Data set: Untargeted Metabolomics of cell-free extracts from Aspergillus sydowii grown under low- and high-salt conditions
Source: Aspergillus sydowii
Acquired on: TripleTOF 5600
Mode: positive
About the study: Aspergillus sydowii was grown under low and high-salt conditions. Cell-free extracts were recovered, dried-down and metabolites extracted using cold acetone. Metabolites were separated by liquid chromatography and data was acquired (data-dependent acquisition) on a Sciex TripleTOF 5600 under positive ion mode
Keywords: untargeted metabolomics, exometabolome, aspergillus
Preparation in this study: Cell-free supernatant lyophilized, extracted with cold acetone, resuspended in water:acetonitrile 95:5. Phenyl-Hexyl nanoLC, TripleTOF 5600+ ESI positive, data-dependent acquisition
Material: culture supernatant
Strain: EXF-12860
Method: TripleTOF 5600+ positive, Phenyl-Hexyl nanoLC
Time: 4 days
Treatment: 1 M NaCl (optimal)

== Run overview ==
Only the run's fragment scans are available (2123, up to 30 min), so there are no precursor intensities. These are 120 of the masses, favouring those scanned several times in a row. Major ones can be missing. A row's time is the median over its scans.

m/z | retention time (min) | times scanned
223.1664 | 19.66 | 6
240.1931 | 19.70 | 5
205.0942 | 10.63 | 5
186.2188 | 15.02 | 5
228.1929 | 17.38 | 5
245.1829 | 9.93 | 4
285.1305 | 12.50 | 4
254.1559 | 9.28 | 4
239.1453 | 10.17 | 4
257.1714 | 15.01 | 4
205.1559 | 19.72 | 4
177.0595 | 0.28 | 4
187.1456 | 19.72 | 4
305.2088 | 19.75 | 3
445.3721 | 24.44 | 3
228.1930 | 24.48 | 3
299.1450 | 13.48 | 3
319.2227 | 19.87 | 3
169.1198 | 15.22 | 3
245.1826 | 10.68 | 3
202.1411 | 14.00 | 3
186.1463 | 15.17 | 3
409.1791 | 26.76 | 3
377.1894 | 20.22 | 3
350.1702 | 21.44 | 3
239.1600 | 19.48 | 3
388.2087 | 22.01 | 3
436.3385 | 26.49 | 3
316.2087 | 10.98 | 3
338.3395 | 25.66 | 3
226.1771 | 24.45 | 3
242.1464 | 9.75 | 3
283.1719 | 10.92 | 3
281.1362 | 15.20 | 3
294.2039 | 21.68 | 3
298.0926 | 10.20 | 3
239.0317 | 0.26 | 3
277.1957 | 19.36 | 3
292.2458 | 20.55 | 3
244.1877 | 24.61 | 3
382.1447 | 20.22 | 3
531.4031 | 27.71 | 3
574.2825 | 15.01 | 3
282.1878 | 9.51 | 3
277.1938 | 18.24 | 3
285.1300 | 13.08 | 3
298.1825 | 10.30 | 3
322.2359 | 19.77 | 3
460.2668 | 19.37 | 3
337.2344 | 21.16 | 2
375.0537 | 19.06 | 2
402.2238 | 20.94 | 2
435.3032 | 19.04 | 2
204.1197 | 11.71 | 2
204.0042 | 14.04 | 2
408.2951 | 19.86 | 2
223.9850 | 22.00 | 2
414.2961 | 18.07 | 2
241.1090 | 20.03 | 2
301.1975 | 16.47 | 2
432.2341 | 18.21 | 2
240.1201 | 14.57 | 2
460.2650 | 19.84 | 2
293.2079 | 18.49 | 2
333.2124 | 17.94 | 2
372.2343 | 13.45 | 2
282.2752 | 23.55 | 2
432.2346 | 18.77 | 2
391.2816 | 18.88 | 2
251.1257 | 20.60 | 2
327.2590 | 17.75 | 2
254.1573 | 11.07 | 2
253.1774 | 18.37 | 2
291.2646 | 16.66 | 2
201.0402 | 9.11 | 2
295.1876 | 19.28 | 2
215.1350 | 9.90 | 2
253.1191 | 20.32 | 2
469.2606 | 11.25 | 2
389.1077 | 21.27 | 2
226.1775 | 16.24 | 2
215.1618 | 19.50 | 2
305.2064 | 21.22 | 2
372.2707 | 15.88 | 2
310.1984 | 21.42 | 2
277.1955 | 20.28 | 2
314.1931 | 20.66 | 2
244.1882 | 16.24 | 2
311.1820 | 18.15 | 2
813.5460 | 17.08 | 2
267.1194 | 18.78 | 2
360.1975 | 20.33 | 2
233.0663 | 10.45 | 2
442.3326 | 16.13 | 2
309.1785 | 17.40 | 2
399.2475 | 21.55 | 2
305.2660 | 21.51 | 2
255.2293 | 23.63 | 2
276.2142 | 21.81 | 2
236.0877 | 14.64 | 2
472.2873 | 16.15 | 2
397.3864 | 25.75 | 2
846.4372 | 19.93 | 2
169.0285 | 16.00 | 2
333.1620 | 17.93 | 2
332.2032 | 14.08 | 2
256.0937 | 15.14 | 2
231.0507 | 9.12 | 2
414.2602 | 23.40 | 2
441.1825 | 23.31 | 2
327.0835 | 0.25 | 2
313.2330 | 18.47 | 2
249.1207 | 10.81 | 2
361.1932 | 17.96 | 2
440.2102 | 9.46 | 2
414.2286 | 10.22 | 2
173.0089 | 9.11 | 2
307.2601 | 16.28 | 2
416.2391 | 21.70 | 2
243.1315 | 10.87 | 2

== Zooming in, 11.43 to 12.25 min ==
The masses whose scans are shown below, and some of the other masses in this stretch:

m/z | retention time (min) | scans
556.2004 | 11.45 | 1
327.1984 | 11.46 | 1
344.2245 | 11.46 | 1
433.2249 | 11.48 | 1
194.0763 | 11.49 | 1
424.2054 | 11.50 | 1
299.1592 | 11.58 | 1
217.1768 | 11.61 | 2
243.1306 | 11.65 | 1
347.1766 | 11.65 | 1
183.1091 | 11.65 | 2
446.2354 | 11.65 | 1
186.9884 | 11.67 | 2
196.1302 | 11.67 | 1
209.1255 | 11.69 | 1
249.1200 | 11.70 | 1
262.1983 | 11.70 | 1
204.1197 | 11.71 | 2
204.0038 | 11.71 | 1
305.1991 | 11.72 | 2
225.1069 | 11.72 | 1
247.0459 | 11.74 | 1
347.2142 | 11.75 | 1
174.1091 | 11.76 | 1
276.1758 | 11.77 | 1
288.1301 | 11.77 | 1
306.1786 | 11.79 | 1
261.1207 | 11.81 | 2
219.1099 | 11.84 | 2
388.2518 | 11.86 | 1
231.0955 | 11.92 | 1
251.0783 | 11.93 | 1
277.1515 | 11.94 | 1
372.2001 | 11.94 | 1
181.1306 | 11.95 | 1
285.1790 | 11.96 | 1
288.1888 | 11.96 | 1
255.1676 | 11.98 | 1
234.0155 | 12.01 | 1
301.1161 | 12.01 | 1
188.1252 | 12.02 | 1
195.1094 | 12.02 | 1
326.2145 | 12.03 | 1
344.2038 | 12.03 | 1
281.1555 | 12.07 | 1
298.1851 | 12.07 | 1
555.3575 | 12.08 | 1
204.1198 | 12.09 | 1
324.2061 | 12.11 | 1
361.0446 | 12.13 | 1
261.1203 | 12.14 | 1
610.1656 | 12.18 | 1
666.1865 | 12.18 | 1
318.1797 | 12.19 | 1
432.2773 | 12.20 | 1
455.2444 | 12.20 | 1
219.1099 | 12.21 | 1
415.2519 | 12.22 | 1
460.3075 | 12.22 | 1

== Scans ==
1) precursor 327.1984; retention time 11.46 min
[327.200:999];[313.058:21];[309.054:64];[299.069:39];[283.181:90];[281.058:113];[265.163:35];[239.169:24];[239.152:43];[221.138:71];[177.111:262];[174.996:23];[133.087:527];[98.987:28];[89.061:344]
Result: [M+H]+ of C14H30O8: heptaethylene glycol, OCCOCCOCCOCCOCCOCCOCCO. Likely class: Organooxygen compounds.
Possible structures for C14H30O8 [M+H]+ (probability): heptaethylene glycol, OCCOCCOCCOCCOCCOCCOCCO: 92% | other: 8%
Fragment ions: 89.061 C4H9O2+ (piece *CCOCCO) | 133.087 C6H13O3+ (piece *CCOCCOCCO) | 177.111 C8H17O4+ (piece *CCOCCOCCOCCO) | 221.138 C10H21O5+ (piece *CCOCCOCCOCCOCCO) | 239.152 C10H23O6+ (piece *OCCOCCOCCOCCOCCO) | 265.163 C12H25O6+ (piece *CCOCCOCCOCCOCCOCCO) | 327.200 C14H31O8+ precursor

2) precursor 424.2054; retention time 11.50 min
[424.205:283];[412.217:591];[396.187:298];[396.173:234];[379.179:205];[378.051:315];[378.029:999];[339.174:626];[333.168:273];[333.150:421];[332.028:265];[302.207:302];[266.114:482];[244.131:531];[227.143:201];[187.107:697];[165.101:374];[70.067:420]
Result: Mass differences fit C2H4 to 396.173. By mass alone: 70.067 C4H8N+. Possible markers: 70.067 (proline immonium).

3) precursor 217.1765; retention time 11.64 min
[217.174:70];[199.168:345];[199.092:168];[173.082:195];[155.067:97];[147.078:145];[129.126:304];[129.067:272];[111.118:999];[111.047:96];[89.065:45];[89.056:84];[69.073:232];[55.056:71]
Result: Likely formula C12H24O3 ([M+H]+, ion C12H25O3+).
Possible structures for C12H24O3 [M+H]+ (probability): CC(C)C(=O)OCC(C)(C)C(O)C(C)C: 20% | 3-hydroxy-2,4,4-trimethylpentyl 2-methylpropanoate, CC(C)C(=O)OCC(C)C(O)C(C)(C)C: 3% | Propanoic acid, 2-methyl-, 2-ethyl-3-hydroxyhexyl ester, CCCC(O)C(CC)COC(=O)C(C)C: 3% | other: 74%
Fragment ions: 55.056 C4H7+ | 111.118 C8H15+ | 129.126 C8H17O+ (C4H8O2 lost) | 199.168 C12H23O2+ (H2O lost)

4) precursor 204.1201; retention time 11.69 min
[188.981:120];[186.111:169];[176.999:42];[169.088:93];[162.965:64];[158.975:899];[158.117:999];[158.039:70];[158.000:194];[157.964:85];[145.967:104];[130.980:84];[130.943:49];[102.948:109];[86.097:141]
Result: Tentative composition C9H18NO4+.

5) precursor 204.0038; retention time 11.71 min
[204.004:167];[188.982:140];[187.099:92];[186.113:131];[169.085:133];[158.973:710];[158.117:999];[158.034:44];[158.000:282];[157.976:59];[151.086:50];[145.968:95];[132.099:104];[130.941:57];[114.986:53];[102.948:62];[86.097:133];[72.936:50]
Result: Mass differences fit CH2O2 to 158.000.

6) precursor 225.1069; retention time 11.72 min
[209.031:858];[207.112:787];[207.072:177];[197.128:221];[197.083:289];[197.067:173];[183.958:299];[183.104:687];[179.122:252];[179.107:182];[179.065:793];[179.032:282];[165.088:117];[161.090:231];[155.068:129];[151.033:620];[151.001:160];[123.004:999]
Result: Mass differences fit C2H6O to 179.065, C2H4O2 to 165.088, CH2O2 + H2O to 161.090.

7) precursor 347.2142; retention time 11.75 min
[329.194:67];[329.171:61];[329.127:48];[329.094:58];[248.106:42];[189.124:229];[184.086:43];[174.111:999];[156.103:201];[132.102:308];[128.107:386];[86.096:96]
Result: Ion formula C16H31N2O6+; adduct and structure open. Likely class: Carboxylic acids and derivatives.
Fragment ions: 86.096 C5H12N+ | 128.107 C7H14NO+ | 132.102 C6H14NO2+ | 156.103 C8H14NO2+ | 174.111 C8H16NO3+ | 189.124 C8H17N2O3+

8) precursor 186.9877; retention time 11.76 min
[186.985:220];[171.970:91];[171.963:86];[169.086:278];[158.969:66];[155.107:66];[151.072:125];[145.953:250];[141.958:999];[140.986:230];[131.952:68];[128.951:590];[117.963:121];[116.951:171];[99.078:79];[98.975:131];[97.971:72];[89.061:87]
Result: Reads as inorganic or metal-containing ion.

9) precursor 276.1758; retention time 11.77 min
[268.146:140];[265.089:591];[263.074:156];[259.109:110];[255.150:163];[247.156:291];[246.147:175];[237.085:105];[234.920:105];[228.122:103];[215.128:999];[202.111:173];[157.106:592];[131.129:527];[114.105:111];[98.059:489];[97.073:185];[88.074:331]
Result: By mass alone: 131.129 C5H15N4+, 88.074 C4H10NO+.

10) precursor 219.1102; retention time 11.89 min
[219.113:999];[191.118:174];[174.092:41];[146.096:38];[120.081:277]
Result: Ion formula C12H15N2O2+; adduct and structure open. Likely class: Carboxylic acids and derivatives.
Possible structures for C12H14N2O2 [M+H]+ (probability): Cyclo(L-Phe-Ala), CC1NC(=O)C(Cc2ccccc2)NC1=O: 46% | other: 54%
Fragment ions: 120.081 C8H10N+ (C4H5NO2 lost) | 146.096 C10H12N+ (C2H3NO2 lost) | 174.092 C11H12NO+ (CH3NO lost) | 191.118 C11H15N2O+ (CO lost) | 219.113 C12H15N2O2+ precursor

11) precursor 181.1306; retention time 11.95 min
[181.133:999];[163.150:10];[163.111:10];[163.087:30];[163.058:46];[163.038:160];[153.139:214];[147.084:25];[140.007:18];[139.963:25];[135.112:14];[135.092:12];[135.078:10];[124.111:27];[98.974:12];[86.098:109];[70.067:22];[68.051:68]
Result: By mass alone: 86.098 C5H12N+. Possible markers: 86.098 (leucine or isoleucine immonium).

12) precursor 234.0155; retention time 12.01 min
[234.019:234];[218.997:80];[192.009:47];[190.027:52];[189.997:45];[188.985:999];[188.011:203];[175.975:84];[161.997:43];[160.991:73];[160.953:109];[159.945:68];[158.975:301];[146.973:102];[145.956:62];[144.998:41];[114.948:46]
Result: Reads as inorganic or metal-containing ion.

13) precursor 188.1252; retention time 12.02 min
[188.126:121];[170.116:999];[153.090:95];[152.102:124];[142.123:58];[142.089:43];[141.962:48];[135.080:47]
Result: Likely formula C9H17NO3 ([M+H]+, ion C9H18NO3+). Likely class: Fatty Acyls.
Possible structures for C9H17NO3 [M+H]+ (probability): 8-amino-7-oxononanoic acid, CC(N)C(=O)CCCCCC(=O)O: 28% | other: 72%
Fragment ions: 135.080 C9H11O+ (2 H2O + NH3 lost) | 142.123 C8H16NO+ (CH2O2 lost) | 153.090 C9H13O2+ (H2O + NH3 lost) | 170.116 C9H16NO2+ (H2O lost) | 188.126 C9H18NO3+ precursor

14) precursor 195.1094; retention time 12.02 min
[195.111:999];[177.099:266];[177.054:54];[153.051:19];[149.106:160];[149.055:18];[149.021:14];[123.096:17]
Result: Mass differences fit H2O to 177.099. Candidate ion formulas, none certain: C8H16N2NaO2+ 0.15.

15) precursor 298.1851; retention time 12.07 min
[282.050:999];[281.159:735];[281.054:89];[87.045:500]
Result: Likely formula C12H24O7 ([M+NH4]+, ion C12H28NO7+).
Possible structures for C12H24O7 [M+NH4]+ (probability): CC(=O)OCCOCCOCCOCCOCCO (in silico): 14% | O=CCOCCOCCOCCOCCOCCO: 10% | other: 76%
Fragment ions: 87.045 C4H7O2+ | 281.159 C12H25O7+ (NH3 lost)

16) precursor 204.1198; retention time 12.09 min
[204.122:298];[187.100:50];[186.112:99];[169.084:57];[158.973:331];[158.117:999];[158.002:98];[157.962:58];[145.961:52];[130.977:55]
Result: Tentative composition C9H18NO4+.
Fragment ions: 158.117 C8H16NO2+ (CH2O2 lost) | 186.112 C9H16NO3+ (H2O lost) | 204.122 C9H18NO4+ precursor

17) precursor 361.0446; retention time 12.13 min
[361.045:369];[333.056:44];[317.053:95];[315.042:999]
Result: Mass differences fit CH2O2 to 315.042. Candidate ion formulas, none certain: C11H15N4O6P2+ 0.10.

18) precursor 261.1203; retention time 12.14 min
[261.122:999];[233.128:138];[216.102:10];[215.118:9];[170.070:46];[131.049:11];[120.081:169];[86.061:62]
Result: Likely cyclo(-L-Phe-D-6-Hyp), O=C1C(Cc2ccccc2)N=C(O)C2(O)CCCN12 or a close isomer (C14H16N2O3, [M+H]+). Likely class: Carboxylic acids and derivatives.
Fragment ions: 86.061 C4H8NO+ | 120.081 C8H10N+ | 131.049 C9H7O+ | 215.118 C13H15N2O+ (CH2O2 lost) | 216.102 C13H14NO2+ (CH3NO lost) | 233.128 C13H17N2O2+ (CO lost) | 261.122 C14H17N2O3+ precursor

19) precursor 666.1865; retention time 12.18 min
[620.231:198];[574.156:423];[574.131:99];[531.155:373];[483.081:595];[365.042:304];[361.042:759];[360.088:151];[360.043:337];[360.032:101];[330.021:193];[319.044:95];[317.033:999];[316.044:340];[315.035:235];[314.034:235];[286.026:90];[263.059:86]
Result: Candidate ion formulas, none certain: C26H36NO19+ 0.17.

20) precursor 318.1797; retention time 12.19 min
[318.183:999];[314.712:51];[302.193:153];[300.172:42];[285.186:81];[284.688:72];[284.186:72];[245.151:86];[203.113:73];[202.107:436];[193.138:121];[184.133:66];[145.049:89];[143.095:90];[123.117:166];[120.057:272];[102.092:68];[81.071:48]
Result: Ion formula C17H24N3O3+; adduct and structure open. A better scan would help confirm this.

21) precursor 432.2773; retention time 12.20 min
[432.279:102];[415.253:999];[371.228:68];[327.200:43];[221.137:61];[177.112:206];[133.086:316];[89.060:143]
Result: Likely Nonaethylene glycol, OCCOCCOCCOCCOCCOCCOCCOCCOCCO (C18H38O10, [M+NH4]+). Likely class: Organooxygen compounds.
Possible structures for C18H38O10 [M+NH4]+ (probability): Nonaethylene glycol, OCCOCCOCCOCCOCCOCCOCCOCCOCCO: 86% | other: 14%
Fragment ions: 89.060 C4H9O2+ (piece *CCOCCO) | 133.086 C6H13O3+ (piece *CCOCCOCCO) | 177.112 C8H17O4+ (piece *CCOCCOCCOCCO) | 221.137 C10H21O5+ (piece *CCOCCOCCOCCOCCO) | 327.200 C14H31O8+ (piece *OCCOCCOCCOCCOCCOCCOCCO) | 371.228 C16H35O9+ (piece *OCCOCCOCCOCCOCCOCCOCCOCCO) | 415.253 C18H39O10+ (NH3 lost) | 432.279 C18H42NO10+ precursor

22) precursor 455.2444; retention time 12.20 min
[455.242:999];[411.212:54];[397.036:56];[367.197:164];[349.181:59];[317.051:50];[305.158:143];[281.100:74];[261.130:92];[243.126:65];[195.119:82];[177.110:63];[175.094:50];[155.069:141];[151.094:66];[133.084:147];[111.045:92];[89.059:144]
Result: By mass alone: 89.059 C4H9O2+. Possible markers: 89.059 (polyethylene glycol unit).

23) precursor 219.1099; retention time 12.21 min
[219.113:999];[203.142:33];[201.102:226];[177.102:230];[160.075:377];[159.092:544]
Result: Candidate ion formulas, none certain: C10H16N2NaO2+ 0.12.

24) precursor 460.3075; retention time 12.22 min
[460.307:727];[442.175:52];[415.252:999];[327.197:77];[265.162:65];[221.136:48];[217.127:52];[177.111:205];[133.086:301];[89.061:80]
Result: Mass differences fit C2H7N to 415.252. By mass alone: 89.061 C4H9O2+.

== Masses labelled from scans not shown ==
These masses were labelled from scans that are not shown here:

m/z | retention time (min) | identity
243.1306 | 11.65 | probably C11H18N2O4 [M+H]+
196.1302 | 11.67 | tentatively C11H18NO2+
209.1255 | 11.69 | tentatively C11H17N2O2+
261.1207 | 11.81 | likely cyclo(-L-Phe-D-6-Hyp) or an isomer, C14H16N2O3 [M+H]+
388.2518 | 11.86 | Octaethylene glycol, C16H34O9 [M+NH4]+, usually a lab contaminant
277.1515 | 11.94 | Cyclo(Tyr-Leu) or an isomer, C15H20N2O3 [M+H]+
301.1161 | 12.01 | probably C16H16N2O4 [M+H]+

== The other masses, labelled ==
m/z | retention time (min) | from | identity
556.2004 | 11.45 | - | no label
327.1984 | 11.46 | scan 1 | heptaethylene glycol, C14H30O8 [M+H]+, usually a lab contaminant
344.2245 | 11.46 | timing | probably [M+NH4]+ of the molecule that gives 327.1984 (heptaethylene glycol), usually a lab contaminant
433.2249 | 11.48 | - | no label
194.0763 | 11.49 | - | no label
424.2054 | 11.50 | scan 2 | no label
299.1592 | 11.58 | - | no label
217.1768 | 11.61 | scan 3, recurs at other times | probably C12H24O3 [M+H]+ (perhaps background, or a peak's tail)
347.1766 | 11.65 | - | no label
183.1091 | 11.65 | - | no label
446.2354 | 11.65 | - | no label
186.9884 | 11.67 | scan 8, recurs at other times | probably an inorganic or metal-containing ion (perhaps background, or a peak's tail)
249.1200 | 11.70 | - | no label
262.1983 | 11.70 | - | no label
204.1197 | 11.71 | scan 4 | tentatively C9H18NO4+
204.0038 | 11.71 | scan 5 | no label
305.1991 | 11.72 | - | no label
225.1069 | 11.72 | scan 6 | no label
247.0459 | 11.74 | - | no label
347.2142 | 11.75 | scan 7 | C16H31N2O6+
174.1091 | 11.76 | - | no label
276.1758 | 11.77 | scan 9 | no label
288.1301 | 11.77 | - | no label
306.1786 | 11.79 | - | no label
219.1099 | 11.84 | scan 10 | C12H15N2O2+
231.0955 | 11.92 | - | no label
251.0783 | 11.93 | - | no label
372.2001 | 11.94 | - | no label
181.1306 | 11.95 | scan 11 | no label
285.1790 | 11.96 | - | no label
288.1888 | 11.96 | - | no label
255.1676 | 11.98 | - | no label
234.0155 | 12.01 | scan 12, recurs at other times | probably an inorganic or metal-containing ion (perhaps background, or a peak's tail)
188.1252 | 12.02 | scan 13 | probably C9H17NO3 [M+H]+
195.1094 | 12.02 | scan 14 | no label
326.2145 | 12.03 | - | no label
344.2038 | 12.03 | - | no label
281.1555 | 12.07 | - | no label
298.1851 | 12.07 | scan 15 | probably C12H24O7 [M+NH4]+
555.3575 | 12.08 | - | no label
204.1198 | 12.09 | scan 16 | tentatively C9H18NO4+
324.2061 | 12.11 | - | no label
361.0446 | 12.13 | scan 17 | no label
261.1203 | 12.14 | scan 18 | likely cyclo(-L-Phe-D-6-Hyp) or an isomer, C14H16N2O3 [M+H]+
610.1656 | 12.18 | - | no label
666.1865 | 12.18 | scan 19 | no label
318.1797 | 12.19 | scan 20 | probably C17H24N3O3+
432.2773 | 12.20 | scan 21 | likely Nonaethylene glycol, C18H38O10 [M+NH4]+, usually a lab contaminant
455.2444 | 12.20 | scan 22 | no label
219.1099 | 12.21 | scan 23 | no label
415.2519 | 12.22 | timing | probably [M+H]+ of the molecule that gives 432.2773 (likely Nonaethylene glycol), usually a lab contaminant
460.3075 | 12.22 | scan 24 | no label

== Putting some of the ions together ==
- At 11.46 min, 2 masses probably come from one molecule, heptaethylene glycol (C14H30O8), usually a lab contaminant: 327.1984 [M+H]+ and 344.2245 [M+NH4]+.
- At 12.20 min, 2 masses probably come from one molecule, likely Nonaethylene glycol (C18H38O10), usually a lab contaminant: 432.2773 [M+NH4]+ and 415.2519 [M+H]+.